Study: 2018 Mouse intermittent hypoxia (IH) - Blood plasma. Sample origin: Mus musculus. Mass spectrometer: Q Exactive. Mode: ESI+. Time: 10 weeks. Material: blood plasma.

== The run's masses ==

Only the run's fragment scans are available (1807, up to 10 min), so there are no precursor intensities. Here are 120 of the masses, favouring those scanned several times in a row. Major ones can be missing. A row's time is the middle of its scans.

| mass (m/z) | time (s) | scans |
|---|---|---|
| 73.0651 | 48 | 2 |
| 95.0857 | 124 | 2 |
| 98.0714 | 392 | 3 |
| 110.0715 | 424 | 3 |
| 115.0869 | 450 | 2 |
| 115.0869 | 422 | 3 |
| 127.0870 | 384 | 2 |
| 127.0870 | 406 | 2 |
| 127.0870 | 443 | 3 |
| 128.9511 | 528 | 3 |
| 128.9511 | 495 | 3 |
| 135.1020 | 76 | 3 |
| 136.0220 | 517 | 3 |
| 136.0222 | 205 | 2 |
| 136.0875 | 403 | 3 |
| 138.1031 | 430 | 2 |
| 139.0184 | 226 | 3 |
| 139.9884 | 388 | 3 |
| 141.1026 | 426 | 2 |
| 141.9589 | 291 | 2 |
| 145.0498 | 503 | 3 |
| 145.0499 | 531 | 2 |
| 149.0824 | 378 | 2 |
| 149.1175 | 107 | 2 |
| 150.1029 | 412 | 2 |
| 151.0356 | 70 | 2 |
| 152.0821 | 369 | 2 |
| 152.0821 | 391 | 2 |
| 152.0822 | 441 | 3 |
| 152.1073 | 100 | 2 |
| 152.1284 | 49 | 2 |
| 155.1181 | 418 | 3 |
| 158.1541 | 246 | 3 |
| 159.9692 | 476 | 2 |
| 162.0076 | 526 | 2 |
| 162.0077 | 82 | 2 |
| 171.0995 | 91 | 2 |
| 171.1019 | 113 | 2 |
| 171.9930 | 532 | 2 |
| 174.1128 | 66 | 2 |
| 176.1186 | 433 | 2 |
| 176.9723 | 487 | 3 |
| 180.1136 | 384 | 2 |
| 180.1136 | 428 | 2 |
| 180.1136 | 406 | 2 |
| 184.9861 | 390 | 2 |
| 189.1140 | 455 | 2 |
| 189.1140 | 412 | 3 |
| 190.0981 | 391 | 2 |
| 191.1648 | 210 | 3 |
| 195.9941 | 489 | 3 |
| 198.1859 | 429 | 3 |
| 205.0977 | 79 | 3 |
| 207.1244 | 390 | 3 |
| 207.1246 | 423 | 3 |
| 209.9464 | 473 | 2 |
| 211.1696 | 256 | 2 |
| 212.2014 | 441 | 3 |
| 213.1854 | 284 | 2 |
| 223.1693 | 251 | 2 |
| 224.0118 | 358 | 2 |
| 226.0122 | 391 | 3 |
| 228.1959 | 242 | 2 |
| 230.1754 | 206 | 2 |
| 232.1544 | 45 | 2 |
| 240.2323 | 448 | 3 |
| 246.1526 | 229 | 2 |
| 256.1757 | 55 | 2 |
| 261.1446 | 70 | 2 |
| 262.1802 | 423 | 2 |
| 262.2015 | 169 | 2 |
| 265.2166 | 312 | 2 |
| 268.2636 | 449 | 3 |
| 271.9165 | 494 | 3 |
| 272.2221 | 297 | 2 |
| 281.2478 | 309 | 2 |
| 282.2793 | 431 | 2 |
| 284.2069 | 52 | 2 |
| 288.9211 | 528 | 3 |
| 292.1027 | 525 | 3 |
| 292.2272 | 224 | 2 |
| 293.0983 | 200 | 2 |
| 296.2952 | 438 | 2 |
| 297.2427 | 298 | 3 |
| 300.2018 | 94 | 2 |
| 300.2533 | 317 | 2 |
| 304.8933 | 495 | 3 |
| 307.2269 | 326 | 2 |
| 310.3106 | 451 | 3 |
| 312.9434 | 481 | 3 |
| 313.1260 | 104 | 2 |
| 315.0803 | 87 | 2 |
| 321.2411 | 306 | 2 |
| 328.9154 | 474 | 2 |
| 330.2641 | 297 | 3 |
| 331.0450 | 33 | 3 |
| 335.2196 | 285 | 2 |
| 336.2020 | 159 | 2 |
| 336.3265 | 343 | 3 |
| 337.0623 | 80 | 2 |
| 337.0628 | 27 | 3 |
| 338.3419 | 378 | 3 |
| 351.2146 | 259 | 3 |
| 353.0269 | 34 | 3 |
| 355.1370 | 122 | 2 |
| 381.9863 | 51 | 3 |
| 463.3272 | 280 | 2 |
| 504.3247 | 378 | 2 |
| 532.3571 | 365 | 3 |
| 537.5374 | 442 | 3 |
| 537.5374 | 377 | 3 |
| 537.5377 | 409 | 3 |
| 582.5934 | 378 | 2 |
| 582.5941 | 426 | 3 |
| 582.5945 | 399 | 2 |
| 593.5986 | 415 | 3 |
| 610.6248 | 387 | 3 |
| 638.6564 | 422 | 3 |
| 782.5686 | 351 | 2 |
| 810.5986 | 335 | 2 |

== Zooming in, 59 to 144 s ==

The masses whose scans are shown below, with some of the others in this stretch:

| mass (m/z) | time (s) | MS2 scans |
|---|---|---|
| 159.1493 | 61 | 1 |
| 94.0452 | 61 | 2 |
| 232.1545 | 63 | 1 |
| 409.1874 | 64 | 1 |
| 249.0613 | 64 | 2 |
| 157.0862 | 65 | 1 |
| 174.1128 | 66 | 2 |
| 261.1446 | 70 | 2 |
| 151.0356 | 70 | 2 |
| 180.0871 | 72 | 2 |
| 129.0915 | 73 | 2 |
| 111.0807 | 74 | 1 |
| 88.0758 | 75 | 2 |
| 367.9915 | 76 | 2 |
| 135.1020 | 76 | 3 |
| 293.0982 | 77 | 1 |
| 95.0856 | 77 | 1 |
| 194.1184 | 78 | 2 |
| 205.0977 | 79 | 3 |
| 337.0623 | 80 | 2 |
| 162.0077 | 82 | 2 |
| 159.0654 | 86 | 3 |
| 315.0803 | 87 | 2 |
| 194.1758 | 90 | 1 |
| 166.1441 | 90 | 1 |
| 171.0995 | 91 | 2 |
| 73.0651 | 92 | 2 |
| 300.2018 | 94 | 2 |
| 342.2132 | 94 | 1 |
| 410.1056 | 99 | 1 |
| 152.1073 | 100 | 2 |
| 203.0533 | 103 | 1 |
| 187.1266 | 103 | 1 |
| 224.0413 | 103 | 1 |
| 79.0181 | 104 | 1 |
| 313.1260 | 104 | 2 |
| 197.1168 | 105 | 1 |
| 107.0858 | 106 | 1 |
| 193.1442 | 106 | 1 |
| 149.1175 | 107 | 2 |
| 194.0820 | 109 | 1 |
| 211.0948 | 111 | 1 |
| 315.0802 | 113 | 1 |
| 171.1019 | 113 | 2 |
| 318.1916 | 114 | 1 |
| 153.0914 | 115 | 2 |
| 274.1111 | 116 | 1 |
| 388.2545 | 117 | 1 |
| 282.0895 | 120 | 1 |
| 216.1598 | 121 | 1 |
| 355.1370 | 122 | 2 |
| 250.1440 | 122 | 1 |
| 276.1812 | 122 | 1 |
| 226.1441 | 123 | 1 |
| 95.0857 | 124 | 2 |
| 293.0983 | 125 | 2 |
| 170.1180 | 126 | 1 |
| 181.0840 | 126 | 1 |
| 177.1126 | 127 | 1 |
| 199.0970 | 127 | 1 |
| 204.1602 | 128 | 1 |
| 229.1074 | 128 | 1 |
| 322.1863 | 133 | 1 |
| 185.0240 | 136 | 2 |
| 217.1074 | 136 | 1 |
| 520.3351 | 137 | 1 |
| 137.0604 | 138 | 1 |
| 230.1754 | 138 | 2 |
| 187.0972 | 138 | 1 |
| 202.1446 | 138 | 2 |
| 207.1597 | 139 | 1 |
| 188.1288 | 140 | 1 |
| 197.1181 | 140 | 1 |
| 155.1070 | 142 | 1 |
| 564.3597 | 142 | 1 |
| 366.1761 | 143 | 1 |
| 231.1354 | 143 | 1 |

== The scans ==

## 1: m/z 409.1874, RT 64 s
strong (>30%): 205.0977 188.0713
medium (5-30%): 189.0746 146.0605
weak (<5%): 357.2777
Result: The ion is C22H25N4O4+. Likely class: Indoles and derivatives.
Peak formulas, by exact mass:
m/z 146.0605 C9H8NO+
m/z 188.0713 C11H10NO2+
m/z 205.0977 C11H13N2O2+

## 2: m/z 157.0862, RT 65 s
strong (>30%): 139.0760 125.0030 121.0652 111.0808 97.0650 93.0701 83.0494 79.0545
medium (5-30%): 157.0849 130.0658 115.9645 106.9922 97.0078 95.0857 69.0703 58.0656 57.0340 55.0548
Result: The ion is C8H13O3+.
Peak formulas, by exact mass:
m/z 55.0548 C4H7+ (loss of C4H6O3)
m/z 57.0340 C3H5O+ (loss of C5H8O2)
m/z 69.0703 C5H9+ (loss of C3H4O3)
m/z 79.0545 C6H7+ (loss of C2H6O3)
m/z 83.0494 C5H7O+ (loss of C3H6O2)
m/z 93.0701 C7H9+ (loss of CH2O2 + H2O)
m/z 95.0857 C7H11+ (loss of CH2O3)
m/z 97.0650 C6H9O+ (loss of C2H4O2)
m/z 111.0808 C7H11O+ (loss of CH2O2)
m/z 121.0652 C8H9O+ (loss of 2 H2O)
m/z 139.0760 C8H11O2+ (loss of H2O)
m/z 157.0849 C8H13O3+ (precursor)

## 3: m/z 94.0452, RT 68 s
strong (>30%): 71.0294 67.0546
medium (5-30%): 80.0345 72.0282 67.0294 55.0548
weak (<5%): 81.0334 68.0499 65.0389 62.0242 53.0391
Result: No annotation.

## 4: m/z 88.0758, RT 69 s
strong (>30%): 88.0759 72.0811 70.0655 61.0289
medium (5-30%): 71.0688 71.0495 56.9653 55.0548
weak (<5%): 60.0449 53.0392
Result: Ion C4H10NO+, likely [M+H]+ of C4H9NO; structure open.

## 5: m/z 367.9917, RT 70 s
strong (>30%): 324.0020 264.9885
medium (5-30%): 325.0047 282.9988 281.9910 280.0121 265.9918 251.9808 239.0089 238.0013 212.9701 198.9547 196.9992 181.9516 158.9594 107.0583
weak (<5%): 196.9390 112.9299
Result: Reads as iron adduct ion (FeC9H14NO11+). A better scan would help confirm this.

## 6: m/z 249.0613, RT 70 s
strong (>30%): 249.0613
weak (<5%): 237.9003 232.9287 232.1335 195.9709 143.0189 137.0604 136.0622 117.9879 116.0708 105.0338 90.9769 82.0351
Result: Unknown.

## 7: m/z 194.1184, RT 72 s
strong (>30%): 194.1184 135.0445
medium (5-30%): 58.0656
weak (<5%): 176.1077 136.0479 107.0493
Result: Ion C11H16NO2+, likely [M]+ of C11H16NO2; structure open.
Chance of each structure for C11H16NO2 [M]+:
(4-carboxyphenyl)methyl-trimethylazanium, C[N+](C)(C)Cc1ccc(C(=O)O)cc1 (55%)
(3-carboxyphenyl)methyl-trimethylazanium, C[N+](C)(C)Cc1cccc(C(=O)O)c1 (6%)
not listed (39%)
Peak formulas, by exact mass:
m/z 58.0656 C3H8N+ (loss of C8H8O2)
m/z 135.0445 C8H7O2+ (loss of C3H9N)
m/z 194.1184 C11H16NO2+ (precursor)

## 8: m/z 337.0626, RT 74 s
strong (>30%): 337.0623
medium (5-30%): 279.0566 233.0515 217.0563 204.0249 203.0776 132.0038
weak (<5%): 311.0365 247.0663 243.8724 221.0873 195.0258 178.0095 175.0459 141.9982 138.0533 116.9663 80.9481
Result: Formula candidates: C9H13N4O10+, score 0.14.

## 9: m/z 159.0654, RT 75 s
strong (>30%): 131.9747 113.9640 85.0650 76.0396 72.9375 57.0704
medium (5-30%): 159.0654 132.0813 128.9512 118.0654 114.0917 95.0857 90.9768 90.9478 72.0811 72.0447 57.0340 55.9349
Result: Best ion formula, uncertain: C7H11O4+. Much of the strong signal is not assigned to this ion.

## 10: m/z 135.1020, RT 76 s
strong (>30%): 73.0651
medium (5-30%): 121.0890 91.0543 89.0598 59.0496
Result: [M+H]+ of C6H14O3, probably 2-(2-Ethoxyethoxy)ethanol, CCOCCOCCO. Likely class: Organooxygen compounds. A better scan would help confirm this.
Chance of each structure for C6H14O3 [M+H]+:
2-(2-Ethoxyethoxy)ethanol, CCOCCOCCO (76%)
not listed (24%)
Peak formulas, by exact mass:
m/z 59.0496 C3H7O+ (loss of C3H8O2)
m/z 73.0651 C4H9O+ (loss of C2H6O2)
m/z 89.0598 C4H9O2+ (loss of C2H6O)

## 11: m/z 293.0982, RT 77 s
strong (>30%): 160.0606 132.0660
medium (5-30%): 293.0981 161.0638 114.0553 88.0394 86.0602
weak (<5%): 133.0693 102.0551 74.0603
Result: [M+H]+, C10H16N2O8, O=C(O)CN(CCN(CC(=O)O)CC(=O)O)CC(=O)O, EDTA [level 2] A positional isomer or stereoisomer could give the same spectrum. Belongs to Organic acids and derivatives / Carboxylic acids and derivatives.
Peak formulas, by exact mass:
m/z 74.0603 C3H8NO+
m/z 86.0602 C4H8NO+
m/z 88.0394 C3H6NO2+
m/z 102.0551 C4H8NO2+ (loss of C6H9NO6)
m/z 114.0553 C5H8NO2+ (loss of C5H9NO6)
m/z 132.0660 C5H10NO3+ (loss of C5H7NO5)
m/z 160.0606 C6H10NO4+ (loss of C4H7NO4)
m/z 293.0981 C10H17N2O8+ (precursor)

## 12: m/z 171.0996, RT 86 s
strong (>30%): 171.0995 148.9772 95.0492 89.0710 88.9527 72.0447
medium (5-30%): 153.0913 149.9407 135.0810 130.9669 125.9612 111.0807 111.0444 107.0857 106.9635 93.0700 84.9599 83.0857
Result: Best ion formula, uncertain: C7H16NaO3+. Another ion of the same compound would help confirm this.

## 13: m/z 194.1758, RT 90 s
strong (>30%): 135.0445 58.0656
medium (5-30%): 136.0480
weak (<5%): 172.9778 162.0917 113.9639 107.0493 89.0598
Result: Best ion formula, uncertain: C9H24NO3+. The call may need more than this one scan.

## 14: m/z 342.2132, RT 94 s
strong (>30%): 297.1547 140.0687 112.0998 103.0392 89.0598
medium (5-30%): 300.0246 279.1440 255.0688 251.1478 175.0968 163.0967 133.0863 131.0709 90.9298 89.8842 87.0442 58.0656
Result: Ion C14H32NO8+, likely [M+NH4]+ of C14H28O8; structure open.
Chance of each structure for C14H28O8 [M+NH4]+:
CCOC(=O)COCCOCCOCCOCCOCCO (18%)
not listed (82%)
Peak formulas, by exact mass:
m/z 87.0442 C4H7O2+
m/z 89.0598 C4H9O2+
m/z 103.0392 C4H7O3+
m/z 131.0709 C6H11O3+
m/z 133.0863 C6H13O3+
m/z 163.0967 C7H15O4+ (loss of C7H17NO4)
m/z 175.0968 C8H15O4+
m/z 279.1440 C12H23O7+
m/z 297.1547 C12H25O8+ (loss of C2H7N)

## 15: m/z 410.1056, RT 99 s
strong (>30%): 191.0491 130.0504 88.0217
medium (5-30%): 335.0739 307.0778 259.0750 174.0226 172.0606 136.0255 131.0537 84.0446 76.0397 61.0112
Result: Ion C14H24N3O7S2+, likely [M+H]+ of C14H23N3O7S2; structure open. Likely class: Carboxylic acids and derivatives.
Chance of each structure for C14H23N3O7S2 [M+H]+:
CSCSCC(NC(=O)CCC(NC(C)=O)C(=O)O)C(=O)NCC(=O)O (in silico) (21%)
CSCSCC(NC(=O)C(CCC(=O)O)NC(C)=O)C(=O)NCC(=O)O (8%)
not listed (71%)
Peak formulas, by exact mass:
m/z 61.0112 C2H5S+
m/z 76.0397 C2H6NO2+
m/z 84.0446 C4H6NO+
m/z 88.0217 C3H6NS+
m/z 130.0504 C5H8NO3+
m/z 136.0255 C4H10NS2+
m/z 172.0606 C7H10NO4+
m/z 174.0226 C6H8NO3S+
m/z 259.0750 C10H15N2O4S+ (loss of C4H9NO3S)
m/z 307.0778 C11H19N2O4S2+ (loss of C3H5NO3)
m/z 335.0739 C12H19N2O5S2+ (loss of C2H5NO2)

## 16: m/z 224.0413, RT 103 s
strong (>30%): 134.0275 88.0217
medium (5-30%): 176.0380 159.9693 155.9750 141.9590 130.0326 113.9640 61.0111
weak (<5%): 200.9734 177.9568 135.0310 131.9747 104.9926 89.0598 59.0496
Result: Ion C7H14NO3S2+, likely [M+H]+ of C7H13NO3S2; structure open. Likely class: Carboxylic acids and derivatives.
Chance of each structure for C7H13NO3S2 [M+H]+:
2-acetamido-3-(methylsulfanylmethylsulfanyl)propanoic acid, CSCSCC(NC(C)=O)C(=O)O (41%)
2-acetamido-4-(methyldisulfanyl)butanoic acid, CSSCCC(NC(C)=O)C(=O)O (4%)
not listed (55%)
Peak formulas, by exact mass:
m/z 61.0111 C2H5S+ (loss of C5H9NO3S)
m/z 88.0217 C3H6NS+ (loss of C4H8O3S)
m/z 113.9640 C3NO2S+
m/z 130.0326 C5H8NOS+ (loss of C2H6O2S)
m/z 134.0275 C4H8NO2S+ (loss of C3H6OS)
m/z 176.0380 C6H10NO3S+ (loss of CH4S)

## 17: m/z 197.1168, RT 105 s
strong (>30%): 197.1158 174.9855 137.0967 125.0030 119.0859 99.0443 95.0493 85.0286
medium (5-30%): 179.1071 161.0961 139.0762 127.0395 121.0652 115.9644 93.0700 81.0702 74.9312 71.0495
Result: Losses from the precursor: H2O to 179.1071, 2 H2O to 161.0961, C2H4O2 to 137.0967. Formula candidates: C11H17O3+, score 0.60. Assuming C11H17O3+: fragments: 179.1071 C11H15O2+, 161.0961 C11H13O+, 139.0762 C8H11O2+, 137.0967 C9H13O+, 127.0395 C6H7O3+, 121.0652 C8H9O+, 119.0859 C9H11+, 99.0443 C5H7O2+, 95.0493 C6H7O+, 93.0700 C7H9+, 85.0286 C4H5O2+, 81.0702 C6H9+, 71.0495 C4H7O+.

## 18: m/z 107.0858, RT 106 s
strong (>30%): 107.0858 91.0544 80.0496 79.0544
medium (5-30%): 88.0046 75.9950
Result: The ion is C8H11+.
Peak formulas, by exact mass:
m/z 79.0544 C6H7+ (loss of C2H4)
m/z 91.0544 C7H7+ (loss of CH4)
m/z 107.0858 C8H11+ (precursor)

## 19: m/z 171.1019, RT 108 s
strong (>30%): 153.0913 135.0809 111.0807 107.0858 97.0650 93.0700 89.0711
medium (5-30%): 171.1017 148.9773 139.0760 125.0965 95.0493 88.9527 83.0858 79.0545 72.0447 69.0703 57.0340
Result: The ion is C9H15O3+.
Peak formulas, by exact mass:
m/z 57.0340 C3H5O+ (loss of C6H10O2)
m/z 69.0703 C5H9+ (loss of C4H6O3)
m/z 79.0545 C6H7+ (loss of C3H8O3)
m/z 83.0858 C6H11+ (loss of C3H4O3)
m/z 93.0700 C7H9+ (loss of C2H6O3)
m/z 95.0493 C6H7O+ (loss of C3H8O2)
m/z 97.0650 C6H9O+ (loss of C3H6O2)
m/z 107.0858 C8H11+ (loss of CH2O2 + H2O)
m/z 111.0807 C7H11O+ (loss of C2H4O2)
m/z 125.0965 C8H13O+ (loss of CH2O2)
m/z 135.0809 C9H11O+ (loss of 2 H2O)
m/z 139.0760 C8H11O2+ (loss of CH4O)
m/z 153.0913 C9H13O2+ (loss of H2O)
m/z 171.1017 C9H15O3+ (precursor)

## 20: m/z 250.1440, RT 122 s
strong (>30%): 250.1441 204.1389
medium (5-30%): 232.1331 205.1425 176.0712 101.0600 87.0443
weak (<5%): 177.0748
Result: The ion is C14H20NO3+.
Peak formulas, by exact mass:
m/z 87.0443 C4H7O2+ (loss of C10H13NO)
m/z 101.0600 C5H9O2+ (loss of C9H11NO)
m/z 176.0712 C10H10NO2+ (loss of C4H10O)
m/z 204.1389 C13H18NO+ (loss of CH2O2)
m/z 232.1331 C14H18NO2+ (loss of H2O)
m/z 250.1441 C14H20NO3+ (precursor)

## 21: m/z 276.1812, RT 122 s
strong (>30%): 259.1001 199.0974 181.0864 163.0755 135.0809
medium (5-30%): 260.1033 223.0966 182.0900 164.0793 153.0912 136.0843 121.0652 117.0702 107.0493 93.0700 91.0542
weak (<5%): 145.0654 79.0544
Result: Ion C13H26NO5+, likely [M+NH4]+ of C13H22O5; structure open.
Peak formulas, by exact mass:
m/z 91.0542 C7H7+
m/z 93.0700 C7H9+
m/z 107.0493 C7H7O+
m/z 117.0702 C9H9+
m/z 121.0652 C8H9O+
m/z 135.0809 C9H11O+
m/z 163.0755 C10H11O2+
m/z 181.0864 C10H13O3+
m/z 199.0974 C10H15O4+

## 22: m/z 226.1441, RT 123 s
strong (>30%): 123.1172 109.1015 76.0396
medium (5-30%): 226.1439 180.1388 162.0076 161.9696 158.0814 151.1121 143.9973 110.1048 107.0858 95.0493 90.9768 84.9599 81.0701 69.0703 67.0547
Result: Ion C12H20NO3+, likely [M+H]+ of C12H19NO3; structure open. Likely class: Carboxylic acids and derivatives.
Peak formulas, by exact mass:
m/z 67.0547 C5H7+ (loss of C7H13NO3)
m/z 69.0703 C5H9+ (loss of C7H11NO3)
m/z 76.0396 C2H6NO2+ (loss of C10H14O)
m/z 81.0701 C6H9+ (loss of C6H11NO3)
m/z 95.0493 C6H7O+ (loss of C6H13NO2)
m/z 107.0858 C8H11+ (loss of C4H9NO3)
m/z 109.1015 C8H13+ (loss of C4H7NO3)
m/z 123.1172 C9H15+ (loss of C3H5NO3)
m/z 151.1121 C10H15O+ (loss of C2H5NO2)
m/z 158.0814 C7H12NO3+ (loss of C5H8)
m/z 180.1388 C11H18NO+ (loss of CH2O2)
m/z 226.1439 C12H20NO3+ (precursor)

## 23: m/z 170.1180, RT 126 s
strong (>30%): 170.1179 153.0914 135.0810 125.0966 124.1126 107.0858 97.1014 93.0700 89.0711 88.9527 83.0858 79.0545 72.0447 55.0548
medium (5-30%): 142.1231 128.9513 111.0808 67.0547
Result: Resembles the [M+H-H2O]+ spectrum of Azelaic acid (O=C(O)CCCCCCCC(=O)O, m/z 171.1016); the precursor differs by +HN -O. Ion formula C9H16NO2+. Suggests O replaced by NH (such as acid to amide). The scaffold is a hypothesis.
Peak formulas, by exact mass:
m/z 55.0548 C4H7+ (loss of C5H9NO2)
m/z 67.0547 C5H7+ (loss of C4H9NO2)
m/z 72.0447 C3H6NO+ (loss of C6H10O)
m/z 79.0545 C6H7+ (loss of C3H9NO2)
m/z 83.0858 C6H11+ (loss of C3H5NO2)
m/z 93.0700 C7H9+ (loss of C2H7NO2)
m/z 97.1014 C7H13+ (loss of C2H3NO2)
m/z 107.0858 C8H11+ (loss of CH5NO2)
m/z 111.0808 C7H11O+ (loss of C2H5NO)
m/z 124.1126 C8H14N+ (loss of CH2O2)
m/z 125.0966 C8H13O+ (loss of CH3NO)
m/z 135.0810 C9H11O+ (loss of H2O + NH3)
m/z 153.0914 C9H13O2+ (loss of NH3)
m/z 170.1179 C9H16NO2+ (precursor)

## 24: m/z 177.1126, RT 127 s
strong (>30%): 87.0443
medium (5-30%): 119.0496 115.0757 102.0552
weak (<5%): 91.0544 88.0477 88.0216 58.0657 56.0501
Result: Ion C8H17O4+, likely [M+H]+ of C8H16O4; structure open.
Chance of each structure for C8H16O4 [M+H]+:
2-(2-ethoxyethoxy)ethyl acetate, CCOCCOCCOC(C)=O (14%)
not listed (86%)
Peak formulas, by exact mass:
m/z 87.0443 C4H7O2+ (loss of C4H10O2)
m/z 115.0757 C6H11O2+ (loss of C2H6O2)

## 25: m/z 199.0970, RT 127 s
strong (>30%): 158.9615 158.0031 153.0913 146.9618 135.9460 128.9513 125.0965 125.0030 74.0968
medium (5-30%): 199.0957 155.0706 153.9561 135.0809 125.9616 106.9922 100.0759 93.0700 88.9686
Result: Best ion formula, uncertain: C10H15O4+. The call may need more than this one scan. Much of the strong signal is not assigned to this ion.

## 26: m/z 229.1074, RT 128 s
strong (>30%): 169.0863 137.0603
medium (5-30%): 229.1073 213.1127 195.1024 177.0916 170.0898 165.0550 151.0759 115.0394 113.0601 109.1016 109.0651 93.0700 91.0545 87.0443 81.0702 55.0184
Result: Ion C11H17O5+, likely [M+H]+ of C11H16O5; structure open.
Peak formulas, by exact mass:
m/z 55.0184 C3H3O+ (loss of C8H14O4)
m/z 81.0702 C6H9+ (loss of C5H8O5)
m/z 87.0443 C4H7O2+ (loss of C7H10O3)
m/z 91.0545 C7H7+ (loss of C4H10O5)
m/z 93.0700 C7H9+ (loss of C4H8O5)
m/z 109.0651 C7H9O+ (loss of C4H8O4)
m/z 109.1016 C8H13+ (loss of C3H4O5)
m/z 113.0601 C6H9O2+ (loss of C5H8O3)
m/z 115.0394 C5H7O3+ (loss of C6H10O2)
m/z 137.0603 C8H9O2+ (loss of C3H8O3)
m/z 151.0759 C9H11O2+ (loss of C2H6O3)
m/z 165.0550 C9H9O3+
m/z 169.0863 C9H13O3+ (loss of C2H4O2)
m/z 229.1073 C11H17O5+ (precursor)

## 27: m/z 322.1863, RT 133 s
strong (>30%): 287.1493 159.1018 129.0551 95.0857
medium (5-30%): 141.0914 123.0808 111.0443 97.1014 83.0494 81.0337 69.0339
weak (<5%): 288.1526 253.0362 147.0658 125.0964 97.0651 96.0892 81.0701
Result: Ion C14H28NO7+, likely [M+NH4]+ of C14H24O7; structure open.
Peak formulas, by exact mass:
m/z 69.0339 C4H5O+
m/z 81.0337 C5H5O+
m/z 83.0494 C5H7O+
m/z 95.0857 C7H11+
m/z 97.1014 C7H13+
m/z 111.0443 C6H7O2+
m/z 123.0808 C8H11O+
m/z 129.0551 C6H9O3+ (loss of C8H19NO4)
m/z 141.0914 C8H13O2+ (loss of C6H15NO5)
m/z 159.1018 C8H15O3+ (loss of C6H13NO4)
m/z 287.1493 C14H23O6+ (loss of H2O + NH3)

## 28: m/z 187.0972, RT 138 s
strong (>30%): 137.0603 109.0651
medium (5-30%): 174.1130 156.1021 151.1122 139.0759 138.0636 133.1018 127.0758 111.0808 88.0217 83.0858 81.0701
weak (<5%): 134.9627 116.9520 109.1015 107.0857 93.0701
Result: Ion C9H15O4+, likely [M+H]+ of C9H14O4; structure open.
Peak formulas, by exact mass:
m/z 81.0701 C6H9+ (loss of C3H6O4)
m/z 83.0858 C6H11+ (loss of C3H4O4)
m/z 93.0701 C7H9+ (loss of C2H6O4)
m/z 107.0857 C8H11+ (loss of CH4O4)
m/z 109.0651 C7H9O+ (loss of C2H6O3)
m/z 109.1015 C8H13+ (loss of CH2O4)
m/z 111.0808 C7H11O+ (loss of C2H4O3)
m/z 127.0758 C7H11O2+ (loss of C2H4O2)
m/z 137.0603 C8H9O2+
m/z 139.0759 C8H11O2+ (loss of CH4O2)

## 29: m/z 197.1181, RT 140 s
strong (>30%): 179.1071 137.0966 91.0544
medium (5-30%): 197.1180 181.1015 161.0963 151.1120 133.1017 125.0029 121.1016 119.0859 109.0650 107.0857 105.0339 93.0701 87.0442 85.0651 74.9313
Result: The ion is C11H17O3+.
Peak formulas, by exact mass:
m/z 85.0651 C5H9O+ (loss of C6H8O2)
m/z 87.0442 C4H7O2+ (loss of C7H10O)
m/z 91.0544 C7H7+ (loss of C4H10O3)
m/z 93.0701 C7H9+ (loss of C4H8O3)
m/z 105.0339 C7H5O+
m/z 107.0857 C8H11+ (loss of C3H6O3)
m/z 109.0650 C7H9O+ (loss of C4H8O2)
m/z 119.0859 C9H11+ (loss of C2H6O3)
m/z 121.1016 C9H13+ (loss of C2H4O3)
m/z 133.1017 C10H13+ (loss of CH2O2 + H2O)
m/z 137.0966 C9H13O+ (loss of C2H4O2)
m/z 151.1120 C10H15O+ (loss of CH2O2)
m/z 161.0963 C11H13O+ (loss of 2 H2O)
m/z 179.1071 C11H15O2+ (loss of H2O)
m/z 197.1180 C11H17O3+ (precursor)

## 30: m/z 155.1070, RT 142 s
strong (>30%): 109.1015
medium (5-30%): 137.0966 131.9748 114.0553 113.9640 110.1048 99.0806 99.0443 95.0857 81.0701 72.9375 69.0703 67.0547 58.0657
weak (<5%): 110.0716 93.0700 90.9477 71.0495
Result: The ion is C9H15O2+.
Peak formulas, by exact mass:
m/z 67.0547 C5H7+ (loss of C4H8O2)
m/z 69.0703 C5H9+ (loss of C4H6O2)
m/z 81.0701 C6H9+ (loss of C3H6O2)
m/z 95.0857 C7H11+ (loss of C2H4O2)
m/z 99.0443 C5H7O2+ (loss of C4H8)
m/z 99.0806 C6H11O+ (loss of C3H4O)
m/z 109.1015 C8H13+ (loss of CH2O2)
m/z 137.0966 C9H13O+ (loss of H2O)

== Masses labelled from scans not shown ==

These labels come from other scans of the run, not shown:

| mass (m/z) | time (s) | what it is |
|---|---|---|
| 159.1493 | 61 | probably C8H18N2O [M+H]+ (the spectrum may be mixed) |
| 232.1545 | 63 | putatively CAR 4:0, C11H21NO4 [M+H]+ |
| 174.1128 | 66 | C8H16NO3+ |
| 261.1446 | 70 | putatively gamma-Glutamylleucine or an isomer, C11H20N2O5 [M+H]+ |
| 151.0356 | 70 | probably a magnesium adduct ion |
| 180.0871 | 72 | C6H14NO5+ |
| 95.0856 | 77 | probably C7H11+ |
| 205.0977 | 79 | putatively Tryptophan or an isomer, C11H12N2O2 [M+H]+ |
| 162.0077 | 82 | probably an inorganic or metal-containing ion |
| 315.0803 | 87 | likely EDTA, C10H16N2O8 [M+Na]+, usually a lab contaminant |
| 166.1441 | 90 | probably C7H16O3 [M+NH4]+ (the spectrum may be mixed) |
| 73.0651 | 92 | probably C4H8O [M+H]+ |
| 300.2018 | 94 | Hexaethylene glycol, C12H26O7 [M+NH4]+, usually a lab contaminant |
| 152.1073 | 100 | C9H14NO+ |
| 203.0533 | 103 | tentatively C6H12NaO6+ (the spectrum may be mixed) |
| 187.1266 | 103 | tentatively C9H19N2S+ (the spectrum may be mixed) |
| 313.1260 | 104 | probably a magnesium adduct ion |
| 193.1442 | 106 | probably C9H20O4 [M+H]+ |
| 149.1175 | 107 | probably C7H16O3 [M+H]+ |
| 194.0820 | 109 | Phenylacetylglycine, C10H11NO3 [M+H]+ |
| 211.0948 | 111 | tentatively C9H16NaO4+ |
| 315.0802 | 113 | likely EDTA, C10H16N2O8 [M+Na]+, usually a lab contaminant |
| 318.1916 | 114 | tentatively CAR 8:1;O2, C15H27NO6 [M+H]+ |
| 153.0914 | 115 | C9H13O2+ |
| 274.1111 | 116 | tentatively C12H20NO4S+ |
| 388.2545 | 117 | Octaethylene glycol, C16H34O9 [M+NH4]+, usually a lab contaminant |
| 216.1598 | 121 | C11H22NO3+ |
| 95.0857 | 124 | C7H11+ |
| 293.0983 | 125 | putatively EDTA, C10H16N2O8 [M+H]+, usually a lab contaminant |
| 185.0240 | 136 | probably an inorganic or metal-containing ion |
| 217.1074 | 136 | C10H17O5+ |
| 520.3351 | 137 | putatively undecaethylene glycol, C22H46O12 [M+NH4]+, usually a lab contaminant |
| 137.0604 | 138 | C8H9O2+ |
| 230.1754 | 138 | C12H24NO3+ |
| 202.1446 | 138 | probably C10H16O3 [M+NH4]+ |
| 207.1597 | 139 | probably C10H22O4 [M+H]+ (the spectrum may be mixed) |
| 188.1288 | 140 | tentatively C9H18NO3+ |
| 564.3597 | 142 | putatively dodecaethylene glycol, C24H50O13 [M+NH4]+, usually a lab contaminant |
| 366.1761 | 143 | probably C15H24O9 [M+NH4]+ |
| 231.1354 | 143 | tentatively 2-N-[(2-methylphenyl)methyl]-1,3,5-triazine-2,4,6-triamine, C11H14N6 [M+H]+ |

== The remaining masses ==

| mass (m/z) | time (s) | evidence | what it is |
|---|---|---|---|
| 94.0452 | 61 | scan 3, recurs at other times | unassigned (perhaps background, or a peak's tail) |
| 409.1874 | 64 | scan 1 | C22H25N4O4+ |
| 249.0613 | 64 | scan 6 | unassigned |
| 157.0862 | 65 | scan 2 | C8H13O3+ |
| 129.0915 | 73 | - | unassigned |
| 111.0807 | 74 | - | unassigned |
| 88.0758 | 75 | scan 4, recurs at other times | probably C4H9NO [M+H]+ (perhaps background, or a peak's tail) |
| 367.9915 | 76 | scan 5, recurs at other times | probably an iron adduct ion (perhaps background, or a peak's tail) |
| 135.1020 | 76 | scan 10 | likely 2-(2-Ethoxyethoxy)ethanol, C6H14O3 [M+H]+, usually a lab contaminant |
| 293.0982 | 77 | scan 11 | putatively EDTA, C10H16N2O8 [M+H]+, usually a lab contaminant |
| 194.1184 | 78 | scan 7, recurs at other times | probably C11H16NO2 [M]+ (perhaps background, or a peak's tail) |
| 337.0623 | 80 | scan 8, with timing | probably [M+2Na-H]+ of the molecule that gives 293.0982 (putatively EDTA), usually a lab contaminant |
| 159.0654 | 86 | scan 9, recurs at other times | tentatively C7H11O4+ (the spectrum may be mixed) (perhaps background, or a peak's tail) |
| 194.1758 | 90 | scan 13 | tentatively C9H24NO3+ |
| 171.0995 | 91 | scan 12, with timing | probably [M+Na]+ of the molecule that gives 166.1441 (C7H16O3) |
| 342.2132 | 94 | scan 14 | probably C14H28O8 [M+NH4]+ |
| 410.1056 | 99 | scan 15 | probably C14H23N3O7S2 [M+H]+ |
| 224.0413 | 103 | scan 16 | probably C7H13NO3S2 [M+H]+ |
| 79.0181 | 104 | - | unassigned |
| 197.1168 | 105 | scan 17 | unassigned |
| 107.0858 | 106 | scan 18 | C8H11+ |
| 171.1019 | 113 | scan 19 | C9H15O3+ |
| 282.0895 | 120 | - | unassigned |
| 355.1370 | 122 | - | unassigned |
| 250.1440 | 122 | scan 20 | C14H20NO3+ |
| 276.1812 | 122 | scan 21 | probably C13H22O5 [M+NH4]+ |
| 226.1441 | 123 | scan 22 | probably C12H19NO3 [M+H]+ |
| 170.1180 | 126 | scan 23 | C9H16NO2+ |
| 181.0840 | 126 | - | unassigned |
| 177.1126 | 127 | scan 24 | probably C8H16O4 [M+H]+ |
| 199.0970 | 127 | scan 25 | tentatively C10H15O4+ (the spectrum may be mixed) |
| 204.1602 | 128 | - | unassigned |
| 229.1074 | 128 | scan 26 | probably C11H16O5 [M+H]+ |
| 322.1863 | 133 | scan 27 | probably C14H24O7 [M+NH4]+ |
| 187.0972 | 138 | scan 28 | probably C9H14O4 [M+H]+ |
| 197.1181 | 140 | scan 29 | C11H17O3+ |
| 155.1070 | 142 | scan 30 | C9H15O2+ |

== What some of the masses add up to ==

- At 77 s, 2 masses probably come from one molecule, putatively EDTA (C10H16N2O8), usually a lab contaminant: 293.0982 [M+H]+ and 337.0623 [M+2Na-H]+.
- At 90 s, 2 masses probably come from one molecule, C7H16O3: 166.1441 [M+NH4]+ and 171.0995 [M+Na]+.